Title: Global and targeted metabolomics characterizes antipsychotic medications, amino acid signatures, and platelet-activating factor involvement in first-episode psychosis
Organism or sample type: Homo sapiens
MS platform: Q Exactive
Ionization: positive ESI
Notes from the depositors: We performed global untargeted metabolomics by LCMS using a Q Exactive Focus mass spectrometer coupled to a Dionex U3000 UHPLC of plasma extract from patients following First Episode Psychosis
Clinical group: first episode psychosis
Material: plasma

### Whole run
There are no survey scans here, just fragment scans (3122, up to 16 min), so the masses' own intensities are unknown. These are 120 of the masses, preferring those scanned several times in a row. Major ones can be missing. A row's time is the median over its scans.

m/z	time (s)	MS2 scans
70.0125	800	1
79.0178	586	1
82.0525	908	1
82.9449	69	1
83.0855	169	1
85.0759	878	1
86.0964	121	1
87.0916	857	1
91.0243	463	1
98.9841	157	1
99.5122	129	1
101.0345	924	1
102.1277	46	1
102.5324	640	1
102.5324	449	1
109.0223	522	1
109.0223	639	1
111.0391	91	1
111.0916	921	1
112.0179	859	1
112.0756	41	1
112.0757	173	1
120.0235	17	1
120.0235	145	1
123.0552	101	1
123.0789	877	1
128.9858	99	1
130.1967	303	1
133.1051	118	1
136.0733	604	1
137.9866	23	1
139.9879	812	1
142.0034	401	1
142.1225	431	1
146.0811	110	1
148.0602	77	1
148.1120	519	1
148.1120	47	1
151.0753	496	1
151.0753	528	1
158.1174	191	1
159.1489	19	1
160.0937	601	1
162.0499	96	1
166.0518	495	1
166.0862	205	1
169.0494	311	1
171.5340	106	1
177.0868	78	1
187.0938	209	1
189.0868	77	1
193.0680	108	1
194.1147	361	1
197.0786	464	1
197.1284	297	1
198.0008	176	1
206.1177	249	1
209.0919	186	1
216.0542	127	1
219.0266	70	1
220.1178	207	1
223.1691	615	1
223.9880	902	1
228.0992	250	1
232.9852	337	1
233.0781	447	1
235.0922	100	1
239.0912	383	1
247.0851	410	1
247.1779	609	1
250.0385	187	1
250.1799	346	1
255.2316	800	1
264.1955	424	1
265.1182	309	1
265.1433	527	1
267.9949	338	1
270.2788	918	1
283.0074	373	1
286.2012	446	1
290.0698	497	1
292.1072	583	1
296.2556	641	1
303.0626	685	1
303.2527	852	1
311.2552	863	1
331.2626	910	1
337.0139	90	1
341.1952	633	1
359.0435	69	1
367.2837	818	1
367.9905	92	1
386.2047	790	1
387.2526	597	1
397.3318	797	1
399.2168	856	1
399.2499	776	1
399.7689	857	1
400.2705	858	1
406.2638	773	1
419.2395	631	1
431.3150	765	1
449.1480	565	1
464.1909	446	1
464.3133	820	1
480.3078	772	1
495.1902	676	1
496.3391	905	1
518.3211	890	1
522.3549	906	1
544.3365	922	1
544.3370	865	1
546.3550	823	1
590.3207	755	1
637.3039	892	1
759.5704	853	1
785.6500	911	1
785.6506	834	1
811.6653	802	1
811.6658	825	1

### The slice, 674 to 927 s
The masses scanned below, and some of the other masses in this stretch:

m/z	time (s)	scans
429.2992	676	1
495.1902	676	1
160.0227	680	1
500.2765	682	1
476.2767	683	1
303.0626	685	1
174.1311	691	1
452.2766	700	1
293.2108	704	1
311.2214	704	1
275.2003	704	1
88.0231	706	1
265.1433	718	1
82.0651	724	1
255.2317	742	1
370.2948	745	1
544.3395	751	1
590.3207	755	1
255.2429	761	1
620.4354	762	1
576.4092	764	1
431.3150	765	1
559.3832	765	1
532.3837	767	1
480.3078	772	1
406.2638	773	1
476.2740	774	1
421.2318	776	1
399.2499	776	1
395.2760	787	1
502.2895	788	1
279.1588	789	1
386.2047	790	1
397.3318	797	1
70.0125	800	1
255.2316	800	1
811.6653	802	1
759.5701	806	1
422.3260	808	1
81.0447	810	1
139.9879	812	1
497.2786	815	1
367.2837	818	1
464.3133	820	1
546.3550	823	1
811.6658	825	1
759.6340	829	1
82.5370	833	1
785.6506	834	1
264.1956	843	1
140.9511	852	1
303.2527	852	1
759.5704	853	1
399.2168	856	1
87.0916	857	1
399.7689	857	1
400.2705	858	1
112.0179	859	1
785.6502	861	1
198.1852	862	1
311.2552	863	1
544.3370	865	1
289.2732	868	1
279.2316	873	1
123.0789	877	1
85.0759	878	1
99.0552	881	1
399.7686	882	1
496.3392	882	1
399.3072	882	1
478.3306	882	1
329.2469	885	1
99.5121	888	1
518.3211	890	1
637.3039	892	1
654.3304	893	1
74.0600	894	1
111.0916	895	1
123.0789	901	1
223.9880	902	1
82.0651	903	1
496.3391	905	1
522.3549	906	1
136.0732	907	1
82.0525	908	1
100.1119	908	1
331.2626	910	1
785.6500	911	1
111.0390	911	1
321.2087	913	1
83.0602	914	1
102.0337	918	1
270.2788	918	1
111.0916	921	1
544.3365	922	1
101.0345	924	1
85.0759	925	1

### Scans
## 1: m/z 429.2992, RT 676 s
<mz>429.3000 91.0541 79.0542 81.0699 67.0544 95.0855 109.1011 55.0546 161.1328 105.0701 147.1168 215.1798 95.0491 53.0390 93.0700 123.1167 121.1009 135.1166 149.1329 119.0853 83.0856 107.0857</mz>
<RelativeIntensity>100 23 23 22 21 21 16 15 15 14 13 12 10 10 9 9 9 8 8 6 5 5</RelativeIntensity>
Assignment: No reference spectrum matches. Formula: undetermined. Fragments with one fitting formula: 161.1328 C12H17+, 149.1329 C11H17+, 147.1168 C11H15+, 135.1166 C10H15+, 123.1167 C9H15+, 121.1009 C9H13+, 119.0853 C9H11+, 109.1011 C8H13+, 107.0857 C8H11+, 105.0701 C8H9+, 95.0855 C7H11+, 93.0700 C7H9+, 91.0541 C7H7+, 83.0856 C6H11+, 81.0699 C6H9+, 79.0542 C6H7+, 67.0544 C5H7+, 55.0546 C4H7+, 53.0390 C4H5+. Possible markers: 91.0541 (benzyl or tropylium).

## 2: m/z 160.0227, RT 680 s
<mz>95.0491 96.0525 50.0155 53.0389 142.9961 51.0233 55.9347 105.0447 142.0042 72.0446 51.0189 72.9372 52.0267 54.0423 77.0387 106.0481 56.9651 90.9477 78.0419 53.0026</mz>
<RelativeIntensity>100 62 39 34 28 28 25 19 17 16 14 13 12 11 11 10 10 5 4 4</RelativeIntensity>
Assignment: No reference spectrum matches. Formula: undetermined. Mass differences fit NH3 to 142.9961. Fragments with one fitting formula: 105.0447 C6H5N2+, 72.0446 C3H6NO+.

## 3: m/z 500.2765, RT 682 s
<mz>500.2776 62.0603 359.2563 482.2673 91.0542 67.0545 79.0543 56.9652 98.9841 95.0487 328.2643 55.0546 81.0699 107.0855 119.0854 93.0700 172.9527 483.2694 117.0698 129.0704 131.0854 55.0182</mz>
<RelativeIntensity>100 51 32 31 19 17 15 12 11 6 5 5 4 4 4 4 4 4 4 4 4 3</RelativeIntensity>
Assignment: LPE 20:5, C25H42NO7P, [M+H]+; lysophosphatidylethanolamine by its class-specific fragments.
Peaks:
m/z 500.2776 precursor
m/z 482.2673 C25H41NO6P+ (loss of H2O)
m/z 359.2563 C23H35O3+ (loss of C2H8NO4P)
m/z 328.2643 C22H34NO+ (loss of C3H9O6P)
m/z 131.0854 C10H11+
m/z 129.0704 C10H9+
m/z 119.0854 C9H11+
m/z 117.0698 C9H9+
m/z 107.0855 C8H11+
m/z 98.9841 H4O4P+
m/z 95.0487 C6H7O+
m/z 93.0700 C7H9+
m/z 91.0542 C7H7+
m/z 81.0699 C6H9+
m/z 79.0543 C6H7+
m/z 67.0545 C5H7+
m/z 62.0603 C2H8NO+
m/z 55.0546 C4H7+
m/z 55.0182 C3H3O+

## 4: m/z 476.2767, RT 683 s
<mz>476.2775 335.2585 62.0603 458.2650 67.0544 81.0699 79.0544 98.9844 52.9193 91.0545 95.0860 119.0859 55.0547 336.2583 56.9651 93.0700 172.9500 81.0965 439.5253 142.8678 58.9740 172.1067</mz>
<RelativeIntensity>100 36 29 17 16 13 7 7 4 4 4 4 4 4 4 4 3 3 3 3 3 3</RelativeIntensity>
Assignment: [M+H]+ of LPE 18:3, C23H42NO7P (rule-based lipid annotation).
Peaks:
m/z 476.2775 precursor
m/z 458.2650 C23H41NO6P+ (loss of H2O)
m/z 335.2585 C21H35O3+ (loss of C2H8NO4P)
m/z 119.0859 C9H11+
m/z 98.9844 H4O4P+
m/z 95.0860 C7H11+
m/z 93.0700 C7H9+
m/z 91.0545 C7H7+
m/z 81.0699 C6H9+
m/z 79.0544 C6H7+
m/z 67.0544 C5H7+
m/z 62.0603 C2H8NO+
m/z 55.0547 C4H7+

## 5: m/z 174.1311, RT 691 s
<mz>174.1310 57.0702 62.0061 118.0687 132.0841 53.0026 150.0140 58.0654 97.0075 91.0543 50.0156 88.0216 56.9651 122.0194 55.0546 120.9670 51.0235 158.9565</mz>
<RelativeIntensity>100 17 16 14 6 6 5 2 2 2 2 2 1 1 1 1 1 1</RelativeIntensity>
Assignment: Likely formula C9H19NS ([M+H]+, ion C9H20NS+). Confidence 0.88.
Ranked candidates for C9H19NS [M+H]+:
N,N-dibutylmethanethioamide, CCCCN(C=S)CCCC, p=21%
something else, p=79%
Peaks:
m/z 174.1310 precursor
m/z 132.0841 C6H14NS+ (loss of C3H6)
m/z 118.0687 C5H12NS+ (loss of C4H8)
m/z 88.0216 C3H6NS+ (loss of C6H14)
m/z 62.0061 CH4NS+ (loss of C8H16)
m/z 58.0654 C3H8N+ (loss of C6H12S)
m/z 57.0702 C4H9+ (loss of C5H11NS)
m/z 55.0546 C4H7+ (loss of C5H13NS)
m/z 51.0235 C4H3+

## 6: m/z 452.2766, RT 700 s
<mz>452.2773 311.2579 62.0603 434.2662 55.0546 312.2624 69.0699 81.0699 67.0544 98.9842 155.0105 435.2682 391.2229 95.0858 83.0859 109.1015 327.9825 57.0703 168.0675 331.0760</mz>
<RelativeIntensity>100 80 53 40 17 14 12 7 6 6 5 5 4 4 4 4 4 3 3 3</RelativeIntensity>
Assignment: LPE 16:1, C21H42NO7P, [M+H]+; lysophosphatidylethanolamine by its class-specific fragments.
Peaks:
m/z 452.2773 precursor
m/z 434.2662 C21H41NO6P+ (loss of H2O)
m/z 391.2229 C19H36O6P+ (loss of C2H7NO)
m/z 311.2579 C19H35O3+ (loss of C2H8NO4P)
m/z 155.0105 C3H8O5P+
m/z 109.1015 C8H13+
m/z 98.9842 H4O4P+
m/z 95.0858 C7H11+
m/z 83.0859 C6H11+
m/z 81.0699 C6H9+
m/z 69.0699 C5H9+
m/z 67.0544 C5H7+
m/z 62.0603 C2H8NO+
m/z 57.0703 C4H9+
m/z 55.0546 C4H7+

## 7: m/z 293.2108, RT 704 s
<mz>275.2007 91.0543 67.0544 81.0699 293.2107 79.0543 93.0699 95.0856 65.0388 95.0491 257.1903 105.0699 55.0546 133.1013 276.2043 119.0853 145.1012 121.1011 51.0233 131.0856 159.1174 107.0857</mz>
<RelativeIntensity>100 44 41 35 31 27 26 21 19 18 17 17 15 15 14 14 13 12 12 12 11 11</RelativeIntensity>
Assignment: Composition C18H29O3+; not identified further. Confidence 1.00.
Peaks:
m/z 293.2107 precursor
m/z 275.2007 C18H27O2+ (loss of H2O)
m/z 257.1903 C18H25O+ (loss of 2 H2O)
m/z 159.1174 C12H15+ (loss of C6H14O3)
m/z 145.1012 C11H13+ (loss of C7H16O3)
m/z 133.1013 C10H13+ (loss of C8H16O3)
m/z 131.0856 C10H11+ (loss of C8H18O3)
m/z 121.1011 C9H13+ (loss of C9H16O3)
m/z 119.0853 C9H11+ (loss of C9H18O3)
m/z 107.0857 C8H11+ (loss of C10H18O3)
m/z 105.0699 C8H9+ (loss of C10H20O3)
m/z 95.0856 C7H11+ (loss of C11H18O3)
m/z 95.0491 C6H7O+ (loss of C12H22O2)
m/z 93.0699 C7H9+
m/z 91.0543 C7H7+
m/z 81.0699 C6H9+
m/z 79.0543 C6H7+
m/z 67.0544 C5H7+
m/z 65.0388 C5H5+
m/z 55.0546 C4H7+
m/z 51.0233 C4H3+

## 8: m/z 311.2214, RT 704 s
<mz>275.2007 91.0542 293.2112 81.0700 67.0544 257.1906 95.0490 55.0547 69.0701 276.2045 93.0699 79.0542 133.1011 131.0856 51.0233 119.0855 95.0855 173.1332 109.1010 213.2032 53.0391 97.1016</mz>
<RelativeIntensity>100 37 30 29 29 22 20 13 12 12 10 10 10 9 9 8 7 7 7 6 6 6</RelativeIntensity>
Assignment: Composition C18H31O4+; not identified further. Confidence 1.00.
Peaks:
m/z 293.2112 C18H29O3+ (loss of H2O)
m/z 275.2007 C18H27O2+ (loss of 2 H2O)
m/z 257.1906 C18H25O+ (loss of 3 H2O)
m/z 133.1011 C10H13+ (loss of C8H18O4)
m/z 131.0856 C10H11+
m/z 119.0855 C9H11+ (loss of C9H20O4)
m/z 109.1010 C8H13+
m/z 97.1016 C7H13+
m/z 95.0855 C7H11+
m/z 95.0490 C6H7O+
m/z 93.0699 C7H9+
m/z 91.0542 C7H7+
m/z 81.0700 C6H9+
m/z 79.0542 C6H7+
m/z 69.0701 C5H9+
m/z 67.0544 C5H7+
m/z 55.0547 C4H7+
m/z 53.0391 C4H5+
m/z 51.0233 C4H3+

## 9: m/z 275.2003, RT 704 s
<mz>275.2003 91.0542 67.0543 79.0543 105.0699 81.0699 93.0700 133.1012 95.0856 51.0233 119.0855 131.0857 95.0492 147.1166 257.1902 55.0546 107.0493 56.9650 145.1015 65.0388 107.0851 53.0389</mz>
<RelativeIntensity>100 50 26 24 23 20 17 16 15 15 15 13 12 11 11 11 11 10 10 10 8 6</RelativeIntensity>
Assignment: Composition C18H27O2+; not identified further. Confidence 1.00.
Peaks:
m/z 275.2003 precursor
m/z 257.1902 C18H25O+ (loss of H2O)
m/z 147.1166 C11H15+ (loss of C7H12O2)
m/z 145.1015 C11H13+ (loss of C7H14O2)
m/z 133.1012 C10H13+ (loss of C8H14O2)
m/z 131.0857 C10H11+ (loss of C8H16O2)
m/z 119.0855 C9H11+ (loss of C9H16O2)
m/z 107.0851 C8H11+ (loss of C10H16O2)
m/z 107.0493 C7H7O+ (loss of C11H20O)
m/z 105.0699 C8H9+ (loss of C10H18O2)
m/z 95.0856 C7H11+ (loss of C11H16O2)
m/z 95.0492 C6H7O+ (loss of C12H20O)
m/z 93.0700 C7H9+ (loss of C11H18O2)
m/z 91.0542 C7H7+ (loss of C11H20O2)
m/z 81.0699 C6H9+ (loss of C12H18O2)
m/z 79.0543 C6H7+ (loss of C12H20O2)
m/z 67.0543 C5H7+
m/z 65.0388 C5H5+
m/z 55.0546 C4H7+
m/z 53.0389 C4H5+
m/z 51.0233 C4H3+

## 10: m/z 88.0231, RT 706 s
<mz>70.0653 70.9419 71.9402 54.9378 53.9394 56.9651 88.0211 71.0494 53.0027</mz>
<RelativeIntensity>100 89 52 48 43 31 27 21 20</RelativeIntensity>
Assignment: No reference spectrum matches. Formula: undetermined.

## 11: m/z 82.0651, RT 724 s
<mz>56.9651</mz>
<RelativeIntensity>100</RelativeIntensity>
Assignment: Tentative composition C5H8N+. Possibly formed in the source. Much of the strong signal is not assigned to this ion.

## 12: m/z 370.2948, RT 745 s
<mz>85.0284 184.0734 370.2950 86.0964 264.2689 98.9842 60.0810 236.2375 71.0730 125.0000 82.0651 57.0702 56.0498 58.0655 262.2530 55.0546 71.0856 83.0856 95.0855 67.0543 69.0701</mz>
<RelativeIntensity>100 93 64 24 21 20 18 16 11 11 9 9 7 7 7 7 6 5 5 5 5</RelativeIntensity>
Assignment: Fragments are those of a acylcarnitine. Mass fits CAR 14:1, C21H39NO4, as [M+H]+.
Peaks:
m/z 370.2950 precursor
m/z 264.2689 C18H34N+ (loss of C3H6O4)
m/z 262.2530 C18H32N+ (loss of C3H8O4)
m/z 236.2375 C16H30N+ (loss of C5H10O4)
m/z 95.0855 C7H11+
m/z 86.0964 C5H12N+
m/z 85.0284 C4H5O2+
m/z 83.0856 C6H11+
m/z 82.0651 C5H8N+
m/z 71.0856 C5H11+
m/z 69.0701 C5H9+
m/z 67.0543 C5H7+
m/z 60.0810 C3H10N+
m/z 58.0655 C3H8N+
m/z 57.0702 C4H9+
m/z 56.0498 C3H6N+
m/z 55.0546 C4H7+

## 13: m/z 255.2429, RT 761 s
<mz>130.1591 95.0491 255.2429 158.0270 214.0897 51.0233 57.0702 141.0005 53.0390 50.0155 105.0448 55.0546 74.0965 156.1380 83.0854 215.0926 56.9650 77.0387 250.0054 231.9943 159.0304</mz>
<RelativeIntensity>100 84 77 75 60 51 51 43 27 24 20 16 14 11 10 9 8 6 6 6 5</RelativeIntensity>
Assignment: Likely formula C15H30N2O ([M+H]+, ion C15H31N2O+). Confidence 0.91.
Ranked candidates for C15H30N2O [M+H]+:
1,1-dibutyl-3-cyclohexylurea, CCCCN(CCCC)C(=O)NC1CCCCC1, p=45%
3-cyclohexyl-1,1-bis(2-methylpropyl)urea, CC(C)CN(CC(C)C)C(=O)NC1CCCCC1, p=7%
1,1-dibutyl-3-[(E)-3,3-dimethylbut-1-enyl]urea, CCCCN(CCCC)C(=O)NC=CC(C)(C)C, p=4%
something else, p=44%
Peaks:
m/z 255.2429 precursor
m/z 156.1380 C9H18NO+ (loss of C6H13N)
m/z 130.1591 C8H20N+ (loss of C7H11NO)
m/z 95.0491 C6H7O+
m/z 83.0854 C6H11+ (loss of C9H20N2O)
m/z 77.0387 C6H5+
m/z 74.0965 C4H12N+ (loss of C11H19NO)
m/z 57.0702 C4H9+ (loss of C11H22N2O)
m/z 55.0546 C4H7+
m/z 53.0390 C4H5+
m/z 51.0233 C4H3+
m/z 50.0155 C4H2+•

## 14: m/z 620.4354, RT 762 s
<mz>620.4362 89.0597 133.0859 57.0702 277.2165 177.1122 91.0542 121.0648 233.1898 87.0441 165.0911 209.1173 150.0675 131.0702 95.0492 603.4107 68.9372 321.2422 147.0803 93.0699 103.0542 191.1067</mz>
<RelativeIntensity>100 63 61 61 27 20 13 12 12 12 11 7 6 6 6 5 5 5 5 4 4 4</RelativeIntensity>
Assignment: Composition C32H62NO10+; not identified further. Confidence 1.00.
Peaks:
m/z 620.4362 precursor
m/z 603.4107 C32H59O10+ (loss of NH3)
m/z 321.2422 C20H33O3+
m/z 277.2165 C18H29O2+
m/z 233.1898 C16H25O+
m/z 209.1173 C12H17O3+
m/z 191.1067 C12H15O2+
m/z 177.1122 C8H17O4+
m/z 165.0911 C10H13O2+
m/z 147.0803 C10H11O+
m/z 133.0859 C6H13O3+
m/z 131.0702 C6H11O3+
m/z 121.0648 C8H9O+
m/z 103.0542 C8H7+
m/z 95.0492 C6H7O+
m/z 93.0699 C7H9+
m/z 91.0542 C7H7+
m/z 89.0597 C4H9O2+
m/z 87.0441 C4H7O2+
m/z 57.0702 C4H9+

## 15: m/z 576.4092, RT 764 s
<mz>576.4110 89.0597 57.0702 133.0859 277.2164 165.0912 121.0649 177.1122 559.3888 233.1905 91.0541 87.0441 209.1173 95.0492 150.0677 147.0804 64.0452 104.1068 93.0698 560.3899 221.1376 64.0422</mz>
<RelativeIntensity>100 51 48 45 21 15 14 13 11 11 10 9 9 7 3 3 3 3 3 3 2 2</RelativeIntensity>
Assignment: Composition C30H58NO9+; not identified further. Confidence 1.00.
Peaks:
m/z 576.4110 precursor
m/z 277.2164 C18H29O2+
m/z 233.1905 C16H25O+
m/z 221.1376 C10H21O5+
m/z 209.1173 C12H17O3+
m/z 177.1122 C8H17O4+
m/z 165.0912 C10H13O2+
m/z 147.0804 C10H11O+
m/z 133.0859 C6H13O3+
m/z 121.0649 C8H9O+
m/z 95.0492 C6H7O+
m/z 93.0698 C7H9+
m/z 91.0541 C7H7+
m/z 89.0597 C4H9O2+
m/z 87.0441 C4H7O2+
m/z 57.0702 C4H9+

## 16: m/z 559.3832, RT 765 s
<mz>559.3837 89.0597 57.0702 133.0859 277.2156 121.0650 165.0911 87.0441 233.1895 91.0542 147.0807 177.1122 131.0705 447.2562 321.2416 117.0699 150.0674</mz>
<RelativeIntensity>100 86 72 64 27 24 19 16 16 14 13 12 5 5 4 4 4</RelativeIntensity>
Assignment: [M+H]+ of C30H54O9; best candidate, uncertain: Anapoe-X-114, CC(C)(C)CC(C)(C)c1ccc(OCCOCCOCCOCCOCCOCCOCCOCCO)cc1. Confidence 0.69.
Ranked candidates for C30H54O9 [M+H]+:
Anapoe-X-114, CC(C)(C)CC(C)(C)c1ccc(OCCOCCOCCOCCOCCOCCOCCOCCO)cc1, p=69%
something else, p=31%
Peaks:
m/z 559.3837 precursor
m/z 447.2562 C22H39O9+ (loss of C8H16)
m/z 321.2416 C20H33O3+
m/z 277.2156 C18H29O2+
m/z 233.1895 C16H25O+
m/z 177.1122 C8H17O4+
m/z 165.0911 C10H13O2+
m/z 147.0807 C10H11O+
m/z 133.0859 C6H13O3+
m/z 131.0705 C6H11O3+
m/z 121.0650 C8H9O+
m/z 117.0699 C9H9+
m/z 91.0542 C7H7+
m/z 89.0597 C4H9O2+
m/z 87.0441 C4H7O2+
m/z 57.0702 C4H9+

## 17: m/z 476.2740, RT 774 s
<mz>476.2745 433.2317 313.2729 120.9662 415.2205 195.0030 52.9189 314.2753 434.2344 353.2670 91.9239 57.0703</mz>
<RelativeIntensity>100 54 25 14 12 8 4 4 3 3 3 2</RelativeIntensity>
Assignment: C21H44NO7P, seen as [M+Na]+: LPE 16:0.
Peaks:
m/z 476.2745 precursor
m/z 433.2317 C19H39NaO7P+ (loss of C2H5N)
m/z 415.2205 C19H37NaO6P+ (loss of C2H7NO)
m/z 353.2670 C19H38NaO4+ (loss of C2H6NO3P)
m/z 313.2729 C19H37O3+ (loss of C2H7NNaO4P)
m/z 195.0030 C3H9NaO6P+

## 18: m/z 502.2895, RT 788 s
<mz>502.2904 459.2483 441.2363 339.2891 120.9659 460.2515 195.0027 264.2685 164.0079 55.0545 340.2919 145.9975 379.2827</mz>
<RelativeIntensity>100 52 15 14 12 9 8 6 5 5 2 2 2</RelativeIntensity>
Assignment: Level 3: C23H46NO7P | [M+Na]+ | LPE 18:1 or isomer.
Peaks:
m/z 502.2904 precursor
m/z 459.2483 C21H41NaO7P+ (loss of C2H5N)
m/z 441.2363 C21H39NaO6P+ (loss of C2H7NO)
m/z 379.2827 C21H40NaO4+ (loss of C2H6NO3P)
m/z 339.2891 C21H39O3+ (loss of C2H7NNaO4P)
m/z 195.0027 C3H9NaO6P+
m/z 164.0079 C2H8NNaO4P+
m/z 145.9975 C2H6NNaO3P+

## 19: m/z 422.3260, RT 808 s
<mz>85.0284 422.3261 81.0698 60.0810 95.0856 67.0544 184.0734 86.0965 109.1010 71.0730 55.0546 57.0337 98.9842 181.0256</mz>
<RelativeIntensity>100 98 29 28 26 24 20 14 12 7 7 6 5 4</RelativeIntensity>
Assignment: Composition C25H44NO4+; not identified further. Confidence 1.00.
Peaks:
m/z 422.3261 precursor
m/z 109.1010 C8H13+
m/z 95.0856 C7H11+
m/z 86.0965 C5H12N+
m/z 85.0284 C4H5O2+
m/z 81.0698 C6H9+
m/z 67.0544 C5H7+
m/z 60.0810 C3H10N+
m/z 57.0337 C3H5O+
m/z 55.0546 C4H7+

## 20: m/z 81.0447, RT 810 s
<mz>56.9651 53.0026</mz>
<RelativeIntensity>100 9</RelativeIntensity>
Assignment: Tentative composition C4H5N2+. Much of the strong signal is not assigned to this ion.

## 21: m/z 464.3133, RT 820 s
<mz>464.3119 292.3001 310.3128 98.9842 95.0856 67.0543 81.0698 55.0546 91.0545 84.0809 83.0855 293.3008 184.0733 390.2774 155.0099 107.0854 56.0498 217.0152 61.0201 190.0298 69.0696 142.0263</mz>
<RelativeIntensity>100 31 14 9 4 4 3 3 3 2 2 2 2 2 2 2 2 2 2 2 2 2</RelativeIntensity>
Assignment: Lipid LPE O-18:2 (C23H46NO6P, [M+H]+); chains and positions are not fixed. Confidence 0.94.
Peaks:
m/z 464.3119 precursor
m/z 390.2774 C20H41NO4P+ (loss of C3H6O2)
m/z 292.3001 C20H38N+ (loss of C3H9O6P)
m/z 184.0733 C5H15NO4P+
m/z 155.0099 C3H8O5P+
m/z 142.0263 C2H9NO4P+
m/z 107.0854 C8H11+
m/z 98.9842 H4O4P+
m/z 95.0856 C7H11+
m/z 91.0545 C7H7+
m/z 84.0809 C5H10N+
m/z 83.0855 C6H11+
m/z 81.0698 C6H9+
m/z 69.0696 C5H9+
m/z 67.0543 C5H7+
m/z 56.0498 C3H6N+
m/z 55.0546 C4H7+

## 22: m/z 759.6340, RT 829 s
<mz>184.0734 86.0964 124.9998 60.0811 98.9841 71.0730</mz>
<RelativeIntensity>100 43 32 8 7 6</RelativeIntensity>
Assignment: Level 3: SM 38:1;O2 | C43H87N2O6P | [M+H]+.
Peaks:
m/z 184.0734 C5H15NO4P+
m/z 124.9998 C2H6O4P+
m/z 98.9841 H4O4P+
m/z 86.0964 C5H12N+
m/z 60.0811 C3H10N+

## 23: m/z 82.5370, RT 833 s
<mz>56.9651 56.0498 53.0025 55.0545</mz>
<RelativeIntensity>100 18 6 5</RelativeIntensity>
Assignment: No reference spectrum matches. Formula: undetermined.

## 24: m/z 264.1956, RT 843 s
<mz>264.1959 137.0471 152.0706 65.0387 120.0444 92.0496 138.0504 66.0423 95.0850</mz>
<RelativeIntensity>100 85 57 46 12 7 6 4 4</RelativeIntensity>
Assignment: Composition C16H26NO2+; not identified further. Confidence 1.00.
Peaks:
m/z 264.1959 precursor
m/z 152.0706 C8H10NO2+ (loss of C8H16)
m/z 137.0471 C7H7NO2+•
m/z 120.0444 C7H6NO+ (loss of C9H20O)
m/z 95.0850 C7H11+ (loss of C9H15NO2)
m/z 92.0496 C6H6N+ (loss of C10H20O2)
m/z 65.0387 C5H5+ (loss of C11H21NO2)

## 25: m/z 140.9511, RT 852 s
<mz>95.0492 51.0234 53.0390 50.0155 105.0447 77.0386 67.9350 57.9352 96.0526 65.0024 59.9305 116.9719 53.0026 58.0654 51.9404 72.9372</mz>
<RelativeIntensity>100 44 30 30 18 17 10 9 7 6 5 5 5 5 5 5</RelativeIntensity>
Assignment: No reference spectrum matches. Formula: undetermined.

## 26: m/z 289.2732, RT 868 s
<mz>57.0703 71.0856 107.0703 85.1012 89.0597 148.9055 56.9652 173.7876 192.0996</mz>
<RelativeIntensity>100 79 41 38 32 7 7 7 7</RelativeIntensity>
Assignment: Likely formula C17H36O3 ([M+H]+, ion C17H37O3+). Confidence 0.98.
Ranked candidates for C17H36O3 [M+H]+:
2-(2-tridecoxyethoxy)ethanol, CCCCCCCCCCCCCOCCOCCO, p=27%
something else, p=73%
Peaks:
m/z 107.0703 C4H11O3+ (loss of C13H26)
m/z 85.1012 C6H13+
m/z 71.0856 C5H11+
m/z 57.0703 C4H9+

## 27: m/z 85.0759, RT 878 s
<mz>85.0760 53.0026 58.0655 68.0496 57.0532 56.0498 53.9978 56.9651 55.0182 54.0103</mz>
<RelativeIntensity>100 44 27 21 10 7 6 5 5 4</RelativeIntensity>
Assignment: Likely formula C4H8N2 ([M+H]+, ion C4H9N2+).

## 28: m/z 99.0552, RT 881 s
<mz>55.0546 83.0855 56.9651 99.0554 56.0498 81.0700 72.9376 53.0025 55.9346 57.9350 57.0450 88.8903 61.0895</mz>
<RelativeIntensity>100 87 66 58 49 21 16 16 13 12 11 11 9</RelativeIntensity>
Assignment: Likely formula C4H6N2O ([M+H]+, ion C4H7N2O+).

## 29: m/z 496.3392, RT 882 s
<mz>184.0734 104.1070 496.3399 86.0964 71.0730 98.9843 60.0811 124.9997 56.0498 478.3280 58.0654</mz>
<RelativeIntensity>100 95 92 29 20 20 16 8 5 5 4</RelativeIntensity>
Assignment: Fragments are those of a lysophosphatidylcholine. Mass fits LPC 16:0, C24H50NO7P, as [M+H]+.
Peaks:
m/z 496.3399 precursor
m/z 478.3280 C24H49NO6P+ (loss of H2O)
m/z 184.0734 C5H15NO4P+
m/z 124.9997 C2H6O4P+
m/z 104.1070 C5H14NO+
m/z 98.9843 H4O4P+
m/z 86.0964 C5H12N+
m/z 60.0811 C3H10N+
m/z 58.0654 C3H8N+
m/z 56.0498 C3H6N+

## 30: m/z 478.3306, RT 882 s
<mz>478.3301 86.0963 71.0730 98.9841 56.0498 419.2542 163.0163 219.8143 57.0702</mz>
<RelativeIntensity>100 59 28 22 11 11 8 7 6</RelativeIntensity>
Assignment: Elutes with scan 29, and the two masses fit one molecule, C24H50NO7P, as [M+H]+ there and [M+H-H2O]+ here. So this ion is probably C24H49NO6P+.
Peaks:
m/z 478.3301 precursor
m/z 419.2542 C21H40O6P+ (loss of C3H9N)
m/z 163.0163 C5H8O4P+
m/z 98.9841 H4O4P+
m/z 86.0963 C5H12N+
m/z 57.0702 C4H9+
m/z 56.0498 C3H6N+

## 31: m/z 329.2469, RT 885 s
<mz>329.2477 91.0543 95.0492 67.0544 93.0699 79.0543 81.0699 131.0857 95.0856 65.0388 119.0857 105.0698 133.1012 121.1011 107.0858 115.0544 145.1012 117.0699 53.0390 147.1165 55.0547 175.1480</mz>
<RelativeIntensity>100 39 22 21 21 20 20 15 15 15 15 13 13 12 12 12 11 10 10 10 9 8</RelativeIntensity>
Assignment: Composition C22H33O2+; not identified further. Confidence 1.00.
Peaks:
m/z 329.2477 precursor
m/z 175.1480 C13H19+ (loss of C9H14O2)
m/z 147.1165 C11H15+ (loss of C11H18O2)
m/z 145.1012 C11H13+ (loss of C11H20O2)
m/z 133.1012 C10H13+ (loss of C12H20O2)
m/z 131.0857 C10H11+ (loss of C12H22O2)
m/z 121.1011 C9H13+
m/z 119.0857 C9H11+
m/z 117.0699 C9H9+
m/z 115.0544 C9H7+
m/z 107.0858 C8H11+
m/z 105.0698 C8H9+
m/z 95.0856 C7H11+
m/z 95.0492 C6H7O+
m/z 93.0699 C7H9+
m/z 91.0543 C7H7+
m/z 81.0699 C6H9+
m/z 79.0543 C6H7+
m/z 67.0544 C5H7+
m/z 65.0388 C5H5+
m/z 55.0547 C4H7+
m/z 53.0390 C4H5+

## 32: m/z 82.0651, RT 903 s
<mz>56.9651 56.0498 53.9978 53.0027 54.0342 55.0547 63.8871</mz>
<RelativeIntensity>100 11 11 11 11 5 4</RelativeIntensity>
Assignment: Composition C5H8N+; not identified further. Much of the strong signal is not assigned to this ion.

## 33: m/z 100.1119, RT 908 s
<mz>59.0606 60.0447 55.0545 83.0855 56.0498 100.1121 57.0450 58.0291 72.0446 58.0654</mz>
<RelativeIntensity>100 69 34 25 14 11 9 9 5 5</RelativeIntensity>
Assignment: Likely formula C6H13N ([M+H]+, ion C6H14N+). Much of the strong signal is not assigned to this ion.

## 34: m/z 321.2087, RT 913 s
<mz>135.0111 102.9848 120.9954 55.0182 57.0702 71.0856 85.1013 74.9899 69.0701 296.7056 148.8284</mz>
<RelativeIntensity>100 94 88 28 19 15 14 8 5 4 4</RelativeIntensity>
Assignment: Likely formula C16H32O4S ([M+H]+, ion C16H33O4S+). Confidence 0.99.
Ranked candidates for C16H32O4S [M+H]+:
CCCCCCCCCCCCS(=O)(=O)CCC(=O)OC (in silico), p=14%
something else, p=86%
Peaks:
m/z 135.0111 C4H7O3S+ (loss of C12H26O)
m/z 120.9954 C3H5O3S+
m/z 102.9848 C3H3O2S+
m/z 85.1013 C6H13+
m/z 74.9899 C2H3OS+
m/z 71.0856 C5H11+
m/z 69.0701 C5H9+
m/z 57.0702 C4H9+
m/z 55.0182 C3H3O+

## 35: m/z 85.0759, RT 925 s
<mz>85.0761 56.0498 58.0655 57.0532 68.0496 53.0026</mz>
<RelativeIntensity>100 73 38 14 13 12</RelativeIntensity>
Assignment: Likely formula C4H8N2 ([M+H]+, ion C4H9N2+). Confidence 0.82.
Peaks:
m/z 85.0761 precursor
m/z 68.0496 C4H6N+ (loss of NH3)
m/z 58.0655 C3H8N+ (loss of HCN)
m/z 56.0498 C3H6N+ (loss of CH3N)

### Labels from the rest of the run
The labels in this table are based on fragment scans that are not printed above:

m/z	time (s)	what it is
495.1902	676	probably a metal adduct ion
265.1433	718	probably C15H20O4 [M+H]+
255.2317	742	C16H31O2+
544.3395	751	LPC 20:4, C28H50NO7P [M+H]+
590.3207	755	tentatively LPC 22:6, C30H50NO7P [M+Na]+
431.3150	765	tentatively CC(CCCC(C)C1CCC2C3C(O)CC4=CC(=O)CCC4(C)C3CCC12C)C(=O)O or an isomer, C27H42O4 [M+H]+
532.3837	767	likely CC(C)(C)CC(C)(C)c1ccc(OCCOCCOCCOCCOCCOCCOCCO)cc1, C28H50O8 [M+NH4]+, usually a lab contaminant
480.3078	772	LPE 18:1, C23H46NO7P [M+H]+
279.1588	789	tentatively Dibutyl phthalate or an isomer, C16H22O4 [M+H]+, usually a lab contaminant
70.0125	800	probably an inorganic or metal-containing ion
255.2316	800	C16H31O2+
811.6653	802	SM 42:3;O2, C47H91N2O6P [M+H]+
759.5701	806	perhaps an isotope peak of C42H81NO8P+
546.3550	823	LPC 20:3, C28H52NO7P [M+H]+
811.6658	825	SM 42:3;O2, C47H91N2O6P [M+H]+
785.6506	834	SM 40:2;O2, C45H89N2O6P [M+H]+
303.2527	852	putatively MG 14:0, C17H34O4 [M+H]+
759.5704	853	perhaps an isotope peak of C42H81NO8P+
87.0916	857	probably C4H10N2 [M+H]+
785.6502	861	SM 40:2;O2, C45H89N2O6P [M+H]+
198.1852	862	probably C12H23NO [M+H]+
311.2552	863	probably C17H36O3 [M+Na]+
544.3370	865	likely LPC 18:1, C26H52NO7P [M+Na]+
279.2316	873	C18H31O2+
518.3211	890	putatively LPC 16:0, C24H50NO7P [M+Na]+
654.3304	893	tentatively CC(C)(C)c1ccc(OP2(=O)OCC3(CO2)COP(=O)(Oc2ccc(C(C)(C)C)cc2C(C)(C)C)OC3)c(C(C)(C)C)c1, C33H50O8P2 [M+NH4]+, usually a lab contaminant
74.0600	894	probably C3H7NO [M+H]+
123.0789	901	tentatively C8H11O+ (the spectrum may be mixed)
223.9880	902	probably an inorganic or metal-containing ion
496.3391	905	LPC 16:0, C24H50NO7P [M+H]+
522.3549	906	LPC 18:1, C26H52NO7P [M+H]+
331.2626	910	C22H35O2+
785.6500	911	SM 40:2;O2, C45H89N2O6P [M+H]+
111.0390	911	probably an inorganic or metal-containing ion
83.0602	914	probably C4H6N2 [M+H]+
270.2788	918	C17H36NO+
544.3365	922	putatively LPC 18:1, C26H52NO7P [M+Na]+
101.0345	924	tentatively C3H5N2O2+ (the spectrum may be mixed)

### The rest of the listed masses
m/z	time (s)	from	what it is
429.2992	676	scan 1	unknown
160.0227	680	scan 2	unknown
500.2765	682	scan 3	LPE 20:5, C25H42NO7P [M+H]+
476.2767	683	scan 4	LPE 18:3, C23H42NO7P [M+H]+
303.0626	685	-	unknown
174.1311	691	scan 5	probably C9H19NS [M+H]+
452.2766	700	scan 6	LPE 16:1, C21H42NO7P [M+H]+
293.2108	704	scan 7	C18H29O3+
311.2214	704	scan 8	C18H31O4+
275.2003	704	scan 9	C18H27O2+
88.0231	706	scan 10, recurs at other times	unknown (perhaps background, or a peak's tail)
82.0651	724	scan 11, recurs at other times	tentatively C5H8N+ (the spectrum may be mixed) (perhaps background, or a peak's tail)
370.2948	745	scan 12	CAR 14:1, C21H39NO4 [M+H]+
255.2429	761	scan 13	probably C15H30N2O [M+H]+
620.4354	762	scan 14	C32H62NO10+
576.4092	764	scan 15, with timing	probably [M+NH4]+ of the molecule that gives 559.3832 (tentatively Anapoe-X-114), usually a lab contaminant
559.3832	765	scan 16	tentatively Anapoe-X-114, C30H54O9 [M+H]+, usually a lab contaminant
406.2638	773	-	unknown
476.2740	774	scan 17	putatively LPE 16:0, C21H44NO7P [M+Na]+
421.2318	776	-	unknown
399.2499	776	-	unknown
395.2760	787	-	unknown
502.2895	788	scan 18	tentatively LPE 18:1 or an isomer, C23H46NO7P [M+Na]+
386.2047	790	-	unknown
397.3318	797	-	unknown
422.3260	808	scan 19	C25H44NO4+
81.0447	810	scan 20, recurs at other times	tentatively C4H5N2+ (the spectrum may be mixed) (perhaps background, or a peak's tail)
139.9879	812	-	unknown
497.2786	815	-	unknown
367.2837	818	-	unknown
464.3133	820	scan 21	LPE O-18:2, C23H46NO6P [M+H]+
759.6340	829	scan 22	SM 38:1;O2, C43H87N2O6P [M+H]+
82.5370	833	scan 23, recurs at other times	unknown (perhaps background, or a peak's tail)
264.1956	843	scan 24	C16H26NO2+
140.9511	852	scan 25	unknown
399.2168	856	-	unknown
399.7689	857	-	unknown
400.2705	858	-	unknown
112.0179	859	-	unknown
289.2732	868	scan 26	probably C17H36O3 [M+H]+
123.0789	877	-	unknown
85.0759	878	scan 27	probably C4H8N2 [M+H]+
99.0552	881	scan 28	probably C4H6N2O [M+H]+
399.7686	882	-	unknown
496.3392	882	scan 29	LPC 16:0, C24H50NO7P [M+H]+
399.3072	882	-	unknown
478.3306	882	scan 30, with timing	probably [M+H-H2O]+ of the molecule that gives 496.3392 (LPC 16:0)
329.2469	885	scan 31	C22H33O2+
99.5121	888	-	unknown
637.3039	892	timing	probably [M+H]+ of the molecule that gives 654.3304 (C33H50O8P2), usually a lab contaminant
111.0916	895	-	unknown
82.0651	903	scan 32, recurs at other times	probably C5H8N+ (the spectrum may be mixed) (perhaps background, or a peak's tail)
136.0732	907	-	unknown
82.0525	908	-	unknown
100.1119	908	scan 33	probably C6H13N [M+H]+ (the spectrum may be mixed)
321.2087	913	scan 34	probably C16H32O4S [M+H]+
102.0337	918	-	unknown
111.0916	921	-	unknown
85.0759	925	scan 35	probably C4H8N2 [M+H]+

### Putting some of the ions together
- At 765 s, 2 masses probably come from one molecule, tentatively Anapoe-X-114 (C30H54O9), usually a lab contaminant: 559.3832 [M+H]+ and 576.4092 [M+NH4]+.
- At 882 s, 2 masses probably come from one molecule, LPC 16:0 (C24H50NO7P): 496.3392 [M+H]+ and 478.3306 [M+H-H2O]+.
- At 893 s, 2 masses probably come from one molecule, tentatively CC(C)(C)c1ccc(OP2(=O)OCC3(CO2)COP(=O)(Oc2ccc(C(C)(C)C)cc2C(C)(C)C)OC3)c(C(C)(C)C)c1 (C33H50O8P2), usually a lab contaminant: 654.3304 [M+NH4]+ and 637.3039 [M+H]+.